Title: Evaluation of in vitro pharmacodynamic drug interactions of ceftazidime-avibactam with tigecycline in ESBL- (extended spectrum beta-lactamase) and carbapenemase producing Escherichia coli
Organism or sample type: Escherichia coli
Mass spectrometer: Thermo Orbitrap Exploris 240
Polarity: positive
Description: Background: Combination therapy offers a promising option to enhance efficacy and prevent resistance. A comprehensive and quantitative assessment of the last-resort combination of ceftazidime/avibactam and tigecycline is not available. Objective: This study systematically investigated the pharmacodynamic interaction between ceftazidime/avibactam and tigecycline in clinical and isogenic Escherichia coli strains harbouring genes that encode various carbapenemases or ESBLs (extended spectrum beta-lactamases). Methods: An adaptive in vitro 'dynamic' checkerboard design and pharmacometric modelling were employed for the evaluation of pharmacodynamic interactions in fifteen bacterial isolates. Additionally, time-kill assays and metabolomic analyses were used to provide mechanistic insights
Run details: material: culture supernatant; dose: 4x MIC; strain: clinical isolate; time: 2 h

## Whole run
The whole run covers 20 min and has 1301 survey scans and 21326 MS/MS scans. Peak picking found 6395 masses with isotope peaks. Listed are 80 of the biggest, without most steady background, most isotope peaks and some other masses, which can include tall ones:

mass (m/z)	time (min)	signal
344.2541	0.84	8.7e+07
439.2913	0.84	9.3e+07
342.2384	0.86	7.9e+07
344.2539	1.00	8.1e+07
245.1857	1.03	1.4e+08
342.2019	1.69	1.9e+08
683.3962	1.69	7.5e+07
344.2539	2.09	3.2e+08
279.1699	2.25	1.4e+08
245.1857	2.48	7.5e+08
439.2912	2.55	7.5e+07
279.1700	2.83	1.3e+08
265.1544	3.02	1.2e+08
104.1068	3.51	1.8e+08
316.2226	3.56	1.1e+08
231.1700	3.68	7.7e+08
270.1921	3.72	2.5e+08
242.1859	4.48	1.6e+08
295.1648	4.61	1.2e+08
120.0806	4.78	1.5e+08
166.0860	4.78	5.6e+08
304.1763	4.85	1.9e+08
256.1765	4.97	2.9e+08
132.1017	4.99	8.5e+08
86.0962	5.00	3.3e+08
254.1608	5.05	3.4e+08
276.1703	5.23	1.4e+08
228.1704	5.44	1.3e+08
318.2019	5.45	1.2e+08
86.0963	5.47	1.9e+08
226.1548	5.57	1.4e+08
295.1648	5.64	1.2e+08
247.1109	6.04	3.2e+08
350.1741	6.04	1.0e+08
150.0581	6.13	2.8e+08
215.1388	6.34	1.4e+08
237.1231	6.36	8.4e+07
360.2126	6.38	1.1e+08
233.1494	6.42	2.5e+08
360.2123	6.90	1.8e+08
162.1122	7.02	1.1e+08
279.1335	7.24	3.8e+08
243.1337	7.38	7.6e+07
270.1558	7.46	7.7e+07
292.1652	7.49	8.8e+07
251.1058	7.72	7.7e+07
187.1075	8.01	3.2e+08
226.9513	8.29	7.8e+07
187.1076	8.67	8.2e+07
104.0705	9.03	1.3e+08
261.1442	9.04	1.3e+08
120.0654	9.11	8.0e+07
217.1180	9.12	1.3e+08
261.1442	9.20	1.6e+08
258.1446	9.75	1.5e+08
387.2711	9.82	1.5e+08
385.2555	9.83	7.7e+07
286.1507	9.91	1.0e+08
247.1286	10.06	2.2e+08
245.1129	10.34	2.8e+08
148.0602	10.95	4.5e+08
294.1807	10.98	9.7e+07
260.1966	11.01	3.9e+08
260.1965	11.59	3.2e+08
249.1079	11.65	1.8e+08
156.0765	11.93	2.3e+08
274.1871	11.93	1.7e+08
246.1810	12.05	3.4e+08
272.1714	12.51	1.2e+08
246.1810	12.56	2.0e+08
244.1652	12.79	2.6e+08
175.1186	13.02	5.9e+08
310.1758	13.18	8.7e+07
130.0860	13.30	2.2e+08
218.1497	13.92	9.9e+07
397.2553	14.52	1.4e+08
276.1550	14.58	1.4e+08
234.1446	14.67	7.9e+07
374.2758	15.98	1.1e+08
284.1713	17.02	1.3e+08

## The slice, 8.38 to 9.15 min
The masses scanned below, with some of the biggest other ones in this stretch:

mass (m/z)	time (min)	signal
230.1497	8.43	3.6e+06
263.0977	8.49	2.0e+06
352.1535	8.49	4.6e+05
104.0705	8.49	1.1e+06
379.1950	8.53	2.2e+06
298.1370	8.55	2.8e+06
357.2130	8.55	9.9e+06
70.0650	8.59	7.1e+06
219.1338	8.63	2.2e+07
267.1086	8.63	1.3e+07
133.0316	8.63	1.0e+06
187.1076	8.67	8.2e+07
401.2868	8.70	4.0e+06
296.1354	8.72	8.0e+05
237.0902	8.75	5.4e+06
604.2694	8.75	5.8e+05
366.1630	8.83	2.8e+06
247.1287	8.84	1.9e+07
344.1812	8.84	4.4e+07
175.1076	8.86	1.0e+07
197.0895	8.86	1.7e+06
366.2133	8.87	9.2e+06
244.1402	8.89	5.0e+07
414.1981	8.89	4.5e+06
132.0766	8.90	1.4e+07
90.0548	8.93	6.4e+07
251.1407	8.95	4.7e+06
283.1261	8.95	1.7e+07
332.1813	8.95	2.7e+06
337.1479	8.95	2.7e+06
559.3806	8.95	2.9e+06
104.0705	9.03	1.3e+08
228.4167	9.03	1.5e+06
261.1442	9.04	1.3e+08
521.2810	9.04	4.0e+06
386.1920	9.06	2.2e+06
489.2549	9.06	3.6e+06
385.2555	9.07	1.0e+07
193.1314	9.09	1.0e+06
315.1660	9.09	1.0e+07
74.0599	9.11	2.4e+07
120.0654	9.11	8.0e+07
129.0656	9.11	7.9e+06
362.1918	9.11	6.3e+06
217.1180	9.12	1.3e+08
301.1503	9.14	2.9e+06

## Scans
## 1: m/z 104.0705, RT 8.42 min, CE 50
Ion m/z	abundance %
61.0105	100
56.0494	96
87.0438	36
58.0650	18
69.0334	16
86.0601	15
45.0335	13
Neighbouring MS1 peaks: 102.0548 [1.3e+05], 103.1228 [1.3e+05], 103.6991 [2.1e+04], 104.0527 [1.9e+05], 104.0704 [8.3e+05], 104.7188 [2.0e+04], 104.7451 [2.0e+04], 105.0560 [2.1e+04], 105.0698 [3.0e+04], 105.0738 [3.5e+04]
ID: C4H10NO2+; most likely C4H9NO2 as [M+H]+. No structure assigned. (p = 0.85).
Possible structures for C4H9NO2 [M+H]+ (probability):
(3-aminooxetan-3-yl)methanol, NC1(CO)COC1, p=11%
something else, p=89%
Peak assignments:
m/z 45.0335 C2H5O+
m/z 56.0494 C3H6N+
m/z 58.0650 C3H8N+
m/z 69.0334 C4H5O+
m/z 86.0601 C4H8NO+
m/z 87.0438 C4H7O2+

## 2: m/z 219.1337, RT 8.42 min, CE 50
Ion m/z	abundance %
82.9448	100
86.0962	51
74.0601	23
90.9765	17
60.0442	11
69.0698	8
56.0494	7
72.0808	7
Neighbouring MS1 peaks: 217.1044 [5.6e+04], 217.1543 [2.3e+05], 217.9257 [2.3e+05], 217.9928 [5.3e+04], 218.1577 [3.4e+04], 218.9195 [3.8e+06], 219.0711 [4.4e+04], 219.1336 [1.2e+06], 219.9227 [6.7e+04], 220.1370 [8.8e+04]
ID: C9H19N2O4+; most likely C9H18N2O4 as [M+H]+. No structure assigned. Some main peaks are unassigned, so the spectrum may be mixed. The spectrum may be mixed.

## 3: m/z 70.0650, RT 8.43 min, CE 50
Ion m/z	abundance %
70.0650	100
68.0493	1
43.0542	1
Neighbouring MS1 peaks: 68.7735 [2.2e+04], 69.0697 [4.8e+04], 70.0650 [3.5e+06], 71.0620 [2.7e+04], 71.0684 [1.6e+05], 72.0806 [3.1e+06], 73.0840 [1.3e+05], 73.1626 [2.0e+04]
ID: Ion formula C4H8N+; adduct and structure open. Possibly formed in the source.

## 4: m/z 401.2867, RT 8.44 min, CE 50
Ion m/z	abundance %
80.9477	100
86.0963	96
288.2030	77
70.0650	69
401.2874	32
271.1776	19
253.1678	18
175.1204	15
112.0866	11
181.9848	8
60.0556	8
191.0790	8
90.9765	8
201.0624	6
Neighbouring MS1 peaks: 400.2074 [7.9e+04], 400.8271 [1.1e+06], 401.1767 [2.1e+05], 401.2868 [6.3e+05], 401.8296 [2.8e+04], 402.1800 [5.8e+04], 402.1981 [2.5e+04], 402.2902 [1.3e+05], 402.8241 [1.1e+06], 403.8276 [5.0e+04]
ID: Ion formula C18H37N6O4+; adduct and structure open. (p = 1.00) The spectrum may be mixed.
Peak assignments:
m/z 70.0650 C4H8N+
m/z 86.0963 C5H12N+
m/z 112.0866 C5H10N3+
m/z 201.0624 C6H9N4O4+
m/z 253.1678 C14H23NO3+•
m/z 288.2030 C12H26N5O3+
m/z 401.2874 C18H37N6O4+ precursor

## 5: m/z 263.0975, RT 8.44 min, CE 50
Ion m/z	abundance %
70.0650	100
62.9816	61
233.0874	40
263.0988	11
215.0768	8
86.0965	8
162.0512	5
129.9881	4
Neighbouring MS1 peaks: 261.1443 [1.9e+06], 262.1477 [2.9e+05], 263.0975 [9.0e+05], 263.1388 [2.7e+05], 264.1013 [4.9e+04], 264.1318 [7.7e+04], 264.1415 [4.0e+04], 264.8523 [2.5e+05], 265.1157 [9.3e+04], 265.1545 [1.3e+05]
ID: Losses from the precursor: CH2O to 233.0874. Small ions: 70.0650 C4H8N+. No formula scored well. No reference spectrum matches.

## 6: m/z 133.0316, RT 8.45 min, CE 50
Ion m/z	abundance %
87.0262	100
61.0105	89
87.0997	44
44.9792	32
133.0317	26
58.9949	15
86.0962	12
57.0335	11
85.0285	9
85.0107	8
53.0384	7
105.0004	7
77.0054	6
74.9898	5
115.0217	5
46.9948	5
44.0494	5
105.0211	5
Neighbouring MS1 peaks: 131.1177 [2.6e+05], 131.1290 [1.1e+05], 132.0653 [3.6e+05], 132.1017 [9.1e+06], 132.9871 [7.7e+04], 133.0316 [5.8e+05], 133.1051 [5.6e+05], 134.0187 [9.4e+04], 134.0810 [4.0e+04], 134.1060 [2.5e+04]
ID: Losses from the precursor: CH2O2 to 87.0262. Small ions: 85.0285 C4H5O2+, 57.0335 C3H5O+, 53.0384 C4H5+. No formula scored well. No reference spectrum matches. The spectrum may be mixed.

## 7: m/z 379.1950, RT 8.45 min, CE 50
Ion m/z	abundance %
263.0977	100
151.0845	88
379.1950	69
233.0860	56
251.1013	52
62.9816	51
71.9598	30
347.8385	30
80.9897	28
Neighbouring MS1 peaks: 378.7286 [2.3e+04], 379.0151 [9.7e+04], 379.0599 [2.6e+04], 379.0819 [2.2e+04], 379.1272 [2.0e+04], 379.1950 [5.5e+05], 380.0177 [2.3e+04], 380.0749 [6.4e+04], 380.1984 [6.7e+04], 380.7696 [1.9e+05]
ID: Ion formula probably C16H28N4NaO5+. This scan alone may not settle the call.

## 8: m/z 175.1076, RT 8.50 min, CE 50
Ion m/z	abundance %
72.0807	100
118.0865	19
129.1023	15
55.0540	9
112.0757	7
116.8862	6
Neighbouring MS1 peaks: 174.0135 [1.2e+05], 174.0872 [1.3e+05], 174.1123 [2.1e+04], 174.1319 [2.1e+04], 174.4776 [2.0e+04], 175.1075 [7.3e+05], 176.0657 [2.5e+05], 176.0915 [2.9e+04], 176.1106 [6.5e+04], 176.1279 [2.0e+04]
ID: [M+H]+ of C7H14N2O3; a weak lead is Gly-Val, CC(C)C(NC(=O)CN)C(=O)O or something close to it. (p = 0.57). Likely class: Carboxylic acids and derivatives.
Peak assignments:
m/z 55.0540 C4H7+
m/z 72.0807 C4H10N+
m/z 112.0757 C6H10NO+
m/z 118.0865 C5H12NO2+
m/z 129.1023 C6H13N2O+

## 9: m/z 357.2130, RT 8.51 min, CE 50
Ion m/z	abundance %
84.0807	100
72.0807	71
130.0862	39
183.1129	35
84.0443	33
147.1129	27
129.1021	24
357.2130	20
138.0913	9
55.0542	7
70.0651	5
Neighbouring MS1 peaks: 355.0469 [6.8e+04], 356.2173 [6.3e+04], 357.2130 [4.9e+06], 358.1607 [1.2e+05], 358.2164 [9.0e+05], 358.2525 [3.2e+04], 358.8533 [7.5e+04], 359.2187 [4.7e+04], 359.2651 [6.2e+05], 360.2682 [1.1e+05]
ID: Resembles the [M+H]+ spectrum of PyroGlu-Pro-Lys (NCCCCC(NC(=O)C1CCCN1C(=O)C1CCC(=O)N1)C(=O)O, m/z 355.1976); the precursor differs by +H2. So [M+H]+ of C16H28N4O5. Most simply two more hydrogens (a reduced form), position undetermined. The scaffold is a hypothesis.
Peak assignments:
m/z 70.0651 C4H8N+
m/z 72.0807 C4H10N+
m/z 84.0443 C4H6NO+
m/z 84.0807 C5H10N+
m/z 129.1021 C6H13N2O+
m/z 130.0862 C6H12NO2+
m/z 147.1129 C6H15N2O2+
m/z 183.1129 C9H15N2O2+
m/z 357.2130 C16H29N4O5+ precursor

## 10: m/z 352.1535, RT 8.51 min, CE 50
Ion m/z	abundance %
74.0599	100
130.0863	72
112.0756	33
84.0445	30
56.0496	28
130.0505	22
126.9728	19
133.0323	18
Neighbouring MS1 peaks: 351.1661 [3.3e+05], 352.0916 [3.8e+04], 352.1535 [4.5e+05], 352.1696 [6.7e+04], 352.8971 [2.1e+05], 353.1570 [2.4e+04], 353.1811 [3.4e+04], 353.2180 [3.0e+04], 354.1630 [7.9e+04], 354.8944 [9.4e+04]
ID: C13H26N3O6S+; most likely C13H25N3O6S as [M+H]+. No structure assigned. (p = 0.92).
Possible structures for C13H25N3O6S [M+H]+ (probability):
Thr-Thr-Met, CSCCC(NC(=O)C(NC(=O)C(N)C(C)O)C(C)O)C(=O)O, p=49%
something else, p=51%
Peak assignments:
m/z 56.0496 C3H6N+
m/z 74.0599 C3H8NO+
m/z 84.0445 C4H6NO+
m/z 112.0756 C6H10NO+
m/z 126.9728 C4HNO2S+•
m/z 130.0505 C5H8NO3+
m/z 130.0863 C6H12NO2+
m/z 133.0323 C5H9O2S+

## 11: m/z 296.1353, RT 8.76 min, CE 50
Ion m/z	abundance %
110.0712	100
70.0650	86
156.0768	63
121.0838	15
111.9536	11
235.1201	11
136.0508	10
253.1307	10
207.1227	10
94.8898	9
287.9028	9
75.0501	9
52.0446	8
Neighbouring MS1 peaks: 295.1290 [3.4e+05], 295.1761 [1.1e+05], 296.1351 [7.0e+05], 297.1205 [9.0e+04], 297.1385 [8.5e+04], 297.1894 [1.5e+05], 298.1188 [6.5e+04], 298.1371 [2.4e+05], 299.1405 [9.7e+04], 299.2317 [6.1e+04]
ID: C12H18N5O4+; most likely C12H17N5O4 as [M+H]+. No structure assigned. (p = 0.96). Likely class: Carboxylic acids and derivatives.
Possible structures for C12H17N5O4 [M+H]+ (probability):
NC(=O)N1CCCC1C(=O)NC(Cc1cnc[nH]1)C(=O)O (in silico), p=14%
something else, p=86%
Peak assignments:
m/z 70.0650 C4H8N+
m/z 110.0712 C5H8N3+
m/z 136.0508 C6H6N3O+
m/z 156.0768 C6H10N3O2+

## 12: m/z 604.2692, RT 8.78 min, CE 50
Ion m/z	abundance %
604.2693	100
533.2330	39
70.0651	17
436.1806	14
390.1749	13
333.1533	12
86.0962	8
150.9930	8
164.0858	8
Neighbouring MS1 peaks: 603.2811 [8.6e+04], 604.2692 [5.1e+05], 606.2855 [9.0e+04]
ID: C25H39N7NaO9+; most likely C25H39N7O9 as [M+Na]+. No structure assigned. (p = 0.95).
Peak assignments:
m/z 70.0651 C4H8N+
m/z 86.0962 C5H12N+
m/z 436.1806 C17H27N5NaO7+
m/z 533.2330 C22H34N6NaO8+
m/z 604.2693 C25H39N7NaO9+ precursor

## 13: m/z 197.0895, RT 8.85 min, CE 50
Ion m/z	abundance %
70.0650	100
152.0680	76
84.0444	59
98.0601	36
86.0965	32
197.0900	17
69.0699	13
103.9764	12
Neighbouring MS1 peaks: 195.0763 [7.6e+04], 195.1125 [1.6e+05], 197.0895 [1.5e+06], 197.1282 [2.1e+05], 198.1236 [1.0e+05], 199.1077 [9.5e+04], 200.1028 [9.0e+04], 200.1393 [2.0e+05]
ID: This mass peaks at the same time as that of scan 8, and the two masses fit one molecule, C7H14N2O3, as [M+H]+ there and [M+Na]+ here. That would make the ion C7H14N2NaO3+.
Peak assignments:
m/z 69.0699 C5H9+
m/z 70.0650 C4H8N+
m/z 84.0444 C4H6NO+
m/z 86.0965 C5H12N+
m/z 98.0601 C5H8NO+
m/z 152.0680 C6H11NNaO2+
m/z 197.0900 C7H14N2NaO3+ precursor

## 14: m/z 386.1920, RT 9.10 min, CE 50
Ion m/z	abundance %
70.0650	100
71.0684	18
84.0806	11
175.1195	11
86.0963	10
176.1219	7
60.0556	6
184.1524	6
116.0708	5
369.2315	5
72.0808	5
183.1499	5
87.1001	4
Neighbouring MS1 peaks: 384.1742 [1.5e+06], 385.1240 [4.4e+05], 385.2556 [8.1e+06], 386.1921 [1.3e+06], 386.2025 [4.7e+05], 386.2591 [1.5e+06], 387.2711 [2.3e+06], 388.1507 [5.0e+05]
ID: Ion formula probably C17H28N3O7+. The call may need more than this one scan. (p = 0.67) The spectrum may be mixed.
Peak assignments:
m/z 70.0650 C4H8N+
m/z 72.0808 C4H10N+
m/z 84.0806 C5H10N+
m/z 86.0963 C5H12N+
m/z 116.0708 C5H10NO2+
m/z 183.1499 C10H19N2O+

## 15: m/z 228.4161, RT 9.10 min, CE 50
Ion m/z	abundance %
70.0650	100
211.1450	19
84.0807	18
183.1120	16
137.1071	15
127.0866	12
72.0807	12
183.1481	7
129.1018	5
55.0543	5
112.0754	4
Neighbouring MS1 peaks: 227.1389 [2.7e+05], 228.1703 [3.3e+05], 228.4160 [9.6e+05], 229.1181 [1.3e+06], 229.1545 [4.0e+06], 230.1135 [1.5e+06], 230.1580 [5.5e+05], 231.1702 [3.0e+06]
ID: No formula scored well. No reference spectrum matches.

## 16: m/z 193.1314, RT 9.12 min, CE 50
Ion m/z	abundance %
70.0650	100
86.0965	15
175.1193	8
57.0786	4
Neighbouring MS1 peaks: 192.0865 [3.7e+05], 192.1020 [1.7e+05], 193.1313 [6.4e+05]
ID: Ion formula probably C9H18N2NaO+. This ion alone may not settle the call. (p = 0.57).
Peak assignments:
m/z 70.0650 C4H8N+
m/z 86.0965 C5H12N+

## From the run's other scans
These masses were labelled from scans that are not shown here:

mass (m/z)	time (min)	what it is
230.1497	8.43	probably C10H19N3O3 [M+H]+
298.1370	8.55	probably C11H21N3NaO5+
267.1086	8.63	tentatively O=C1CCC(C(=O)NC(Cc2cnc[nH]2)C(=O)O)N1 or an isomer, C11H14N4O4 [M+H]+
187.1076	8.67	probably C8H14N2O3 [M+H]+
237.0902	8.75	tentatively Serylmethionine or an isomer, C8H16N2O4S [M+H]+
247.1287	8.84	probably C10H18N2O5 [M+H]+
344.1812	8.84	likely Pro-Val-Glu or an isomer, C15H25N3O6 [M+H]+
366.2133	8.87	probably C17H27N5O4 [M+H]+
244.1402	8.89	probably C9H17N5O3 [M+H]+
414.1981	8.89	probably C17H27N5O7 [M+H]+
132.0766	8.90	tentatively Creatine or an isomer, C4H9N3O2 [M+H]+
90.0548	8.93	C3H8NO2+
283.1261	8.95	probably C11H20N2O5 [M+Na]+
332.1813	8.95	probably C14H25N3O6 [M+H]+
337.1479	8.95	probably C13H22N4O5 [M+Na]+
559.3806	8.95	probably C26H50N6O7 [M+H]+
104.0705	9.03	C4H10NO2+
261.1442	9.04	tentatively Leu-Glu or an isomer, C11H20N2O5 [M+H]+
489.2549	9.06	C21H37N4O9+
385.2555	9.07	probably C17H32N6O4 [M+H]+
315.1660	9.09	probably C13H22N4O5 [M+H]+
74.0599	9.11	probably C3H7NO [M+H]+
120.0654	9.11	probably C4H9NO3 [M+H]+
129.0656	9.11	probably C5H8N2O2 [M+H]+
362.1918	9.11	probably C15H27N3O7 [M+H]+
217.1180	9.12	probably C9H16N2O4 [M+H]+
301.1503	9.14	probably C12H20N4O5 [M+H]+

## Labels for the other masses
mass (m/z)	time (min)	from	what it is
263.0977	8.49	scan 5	unknown
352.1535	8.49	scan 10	probably C13H25N3O6S [M+H]+
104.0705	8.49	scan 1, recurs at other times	probably C4H9NO2 [M+H]+ (perhaps background, or a peak's tail)
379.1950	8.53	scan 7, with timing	probably [M+Na]+ of the molecule that gives 357.2130 (C16H28N4O5)
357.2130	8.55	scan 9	probably C16H28N4O5 [M+H]+
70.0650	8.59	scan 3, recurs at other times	probably C4H8N+ (perhaps background, or a peak's tail)
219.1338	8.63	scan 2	probably C9H18N2O4 [M+H]+ (the spectrum may be mixed)
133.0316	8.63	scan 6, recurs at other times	unknown (perhaps background, or a peak's tail)
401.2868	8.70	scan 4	C18H37N6O4+ (the spectrum may be mixed)
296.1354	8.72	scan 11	probably C12H17N5O4 [M+H]+
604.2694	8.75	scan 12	probably C25H39N7O9 [M+Na]+
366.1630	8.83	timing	probably [M+Na]+ of the molecule that gives 344.1812 (likely Pro-Val-Glu or an isomer)
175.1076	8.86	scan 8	tentatively Gly-Val or an isomer, C7H14N2O3 [M+H]+
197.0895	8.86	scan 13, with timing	probably [M+Na]+ of the molecule that gives 175.1076 (tentatively Gly-Val or an isomer)
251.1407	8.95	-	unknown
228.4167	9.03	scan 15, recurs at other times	unknown (perhaps background, or a peak's tail)
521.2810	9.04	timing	probably [2M+H]+ of the molecule that gives 261.1442 (tentatively Leu-Glu or an isomer)
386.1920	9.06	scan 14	tentatively C17H28N3O7+ (the spectrum may be mixed)
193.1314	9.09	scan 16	tentatively C9H18N2NaO+

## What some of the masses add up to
- At 8.55 min, 2 masses probably come from one molecule, C16H28N4O5: 357.2130 [M+H]+ and 379.1950 [M+Na]+.
- At 8.84 min, 2 masses probably come from one molecule, likely Pro-Val-Glu or an isomer (C15H25N3O6): 344.1812 [M+H]+ and 366.1630 [M+Na]+.
- At 8.86 min, 2 masses probably come from one molecule, tentatively Gly-Val or an isomer (C7H14N2O3): 175.1076 [M+H]+ and 197.0895 [M+Na]+.
- At 9.04 min, 2 masses probably come from one molecule, tentatively Leu-Glu or an isomer (C11H20N2O5): 261.1442 [M+H]+ and 521.2810 [2M+H]+.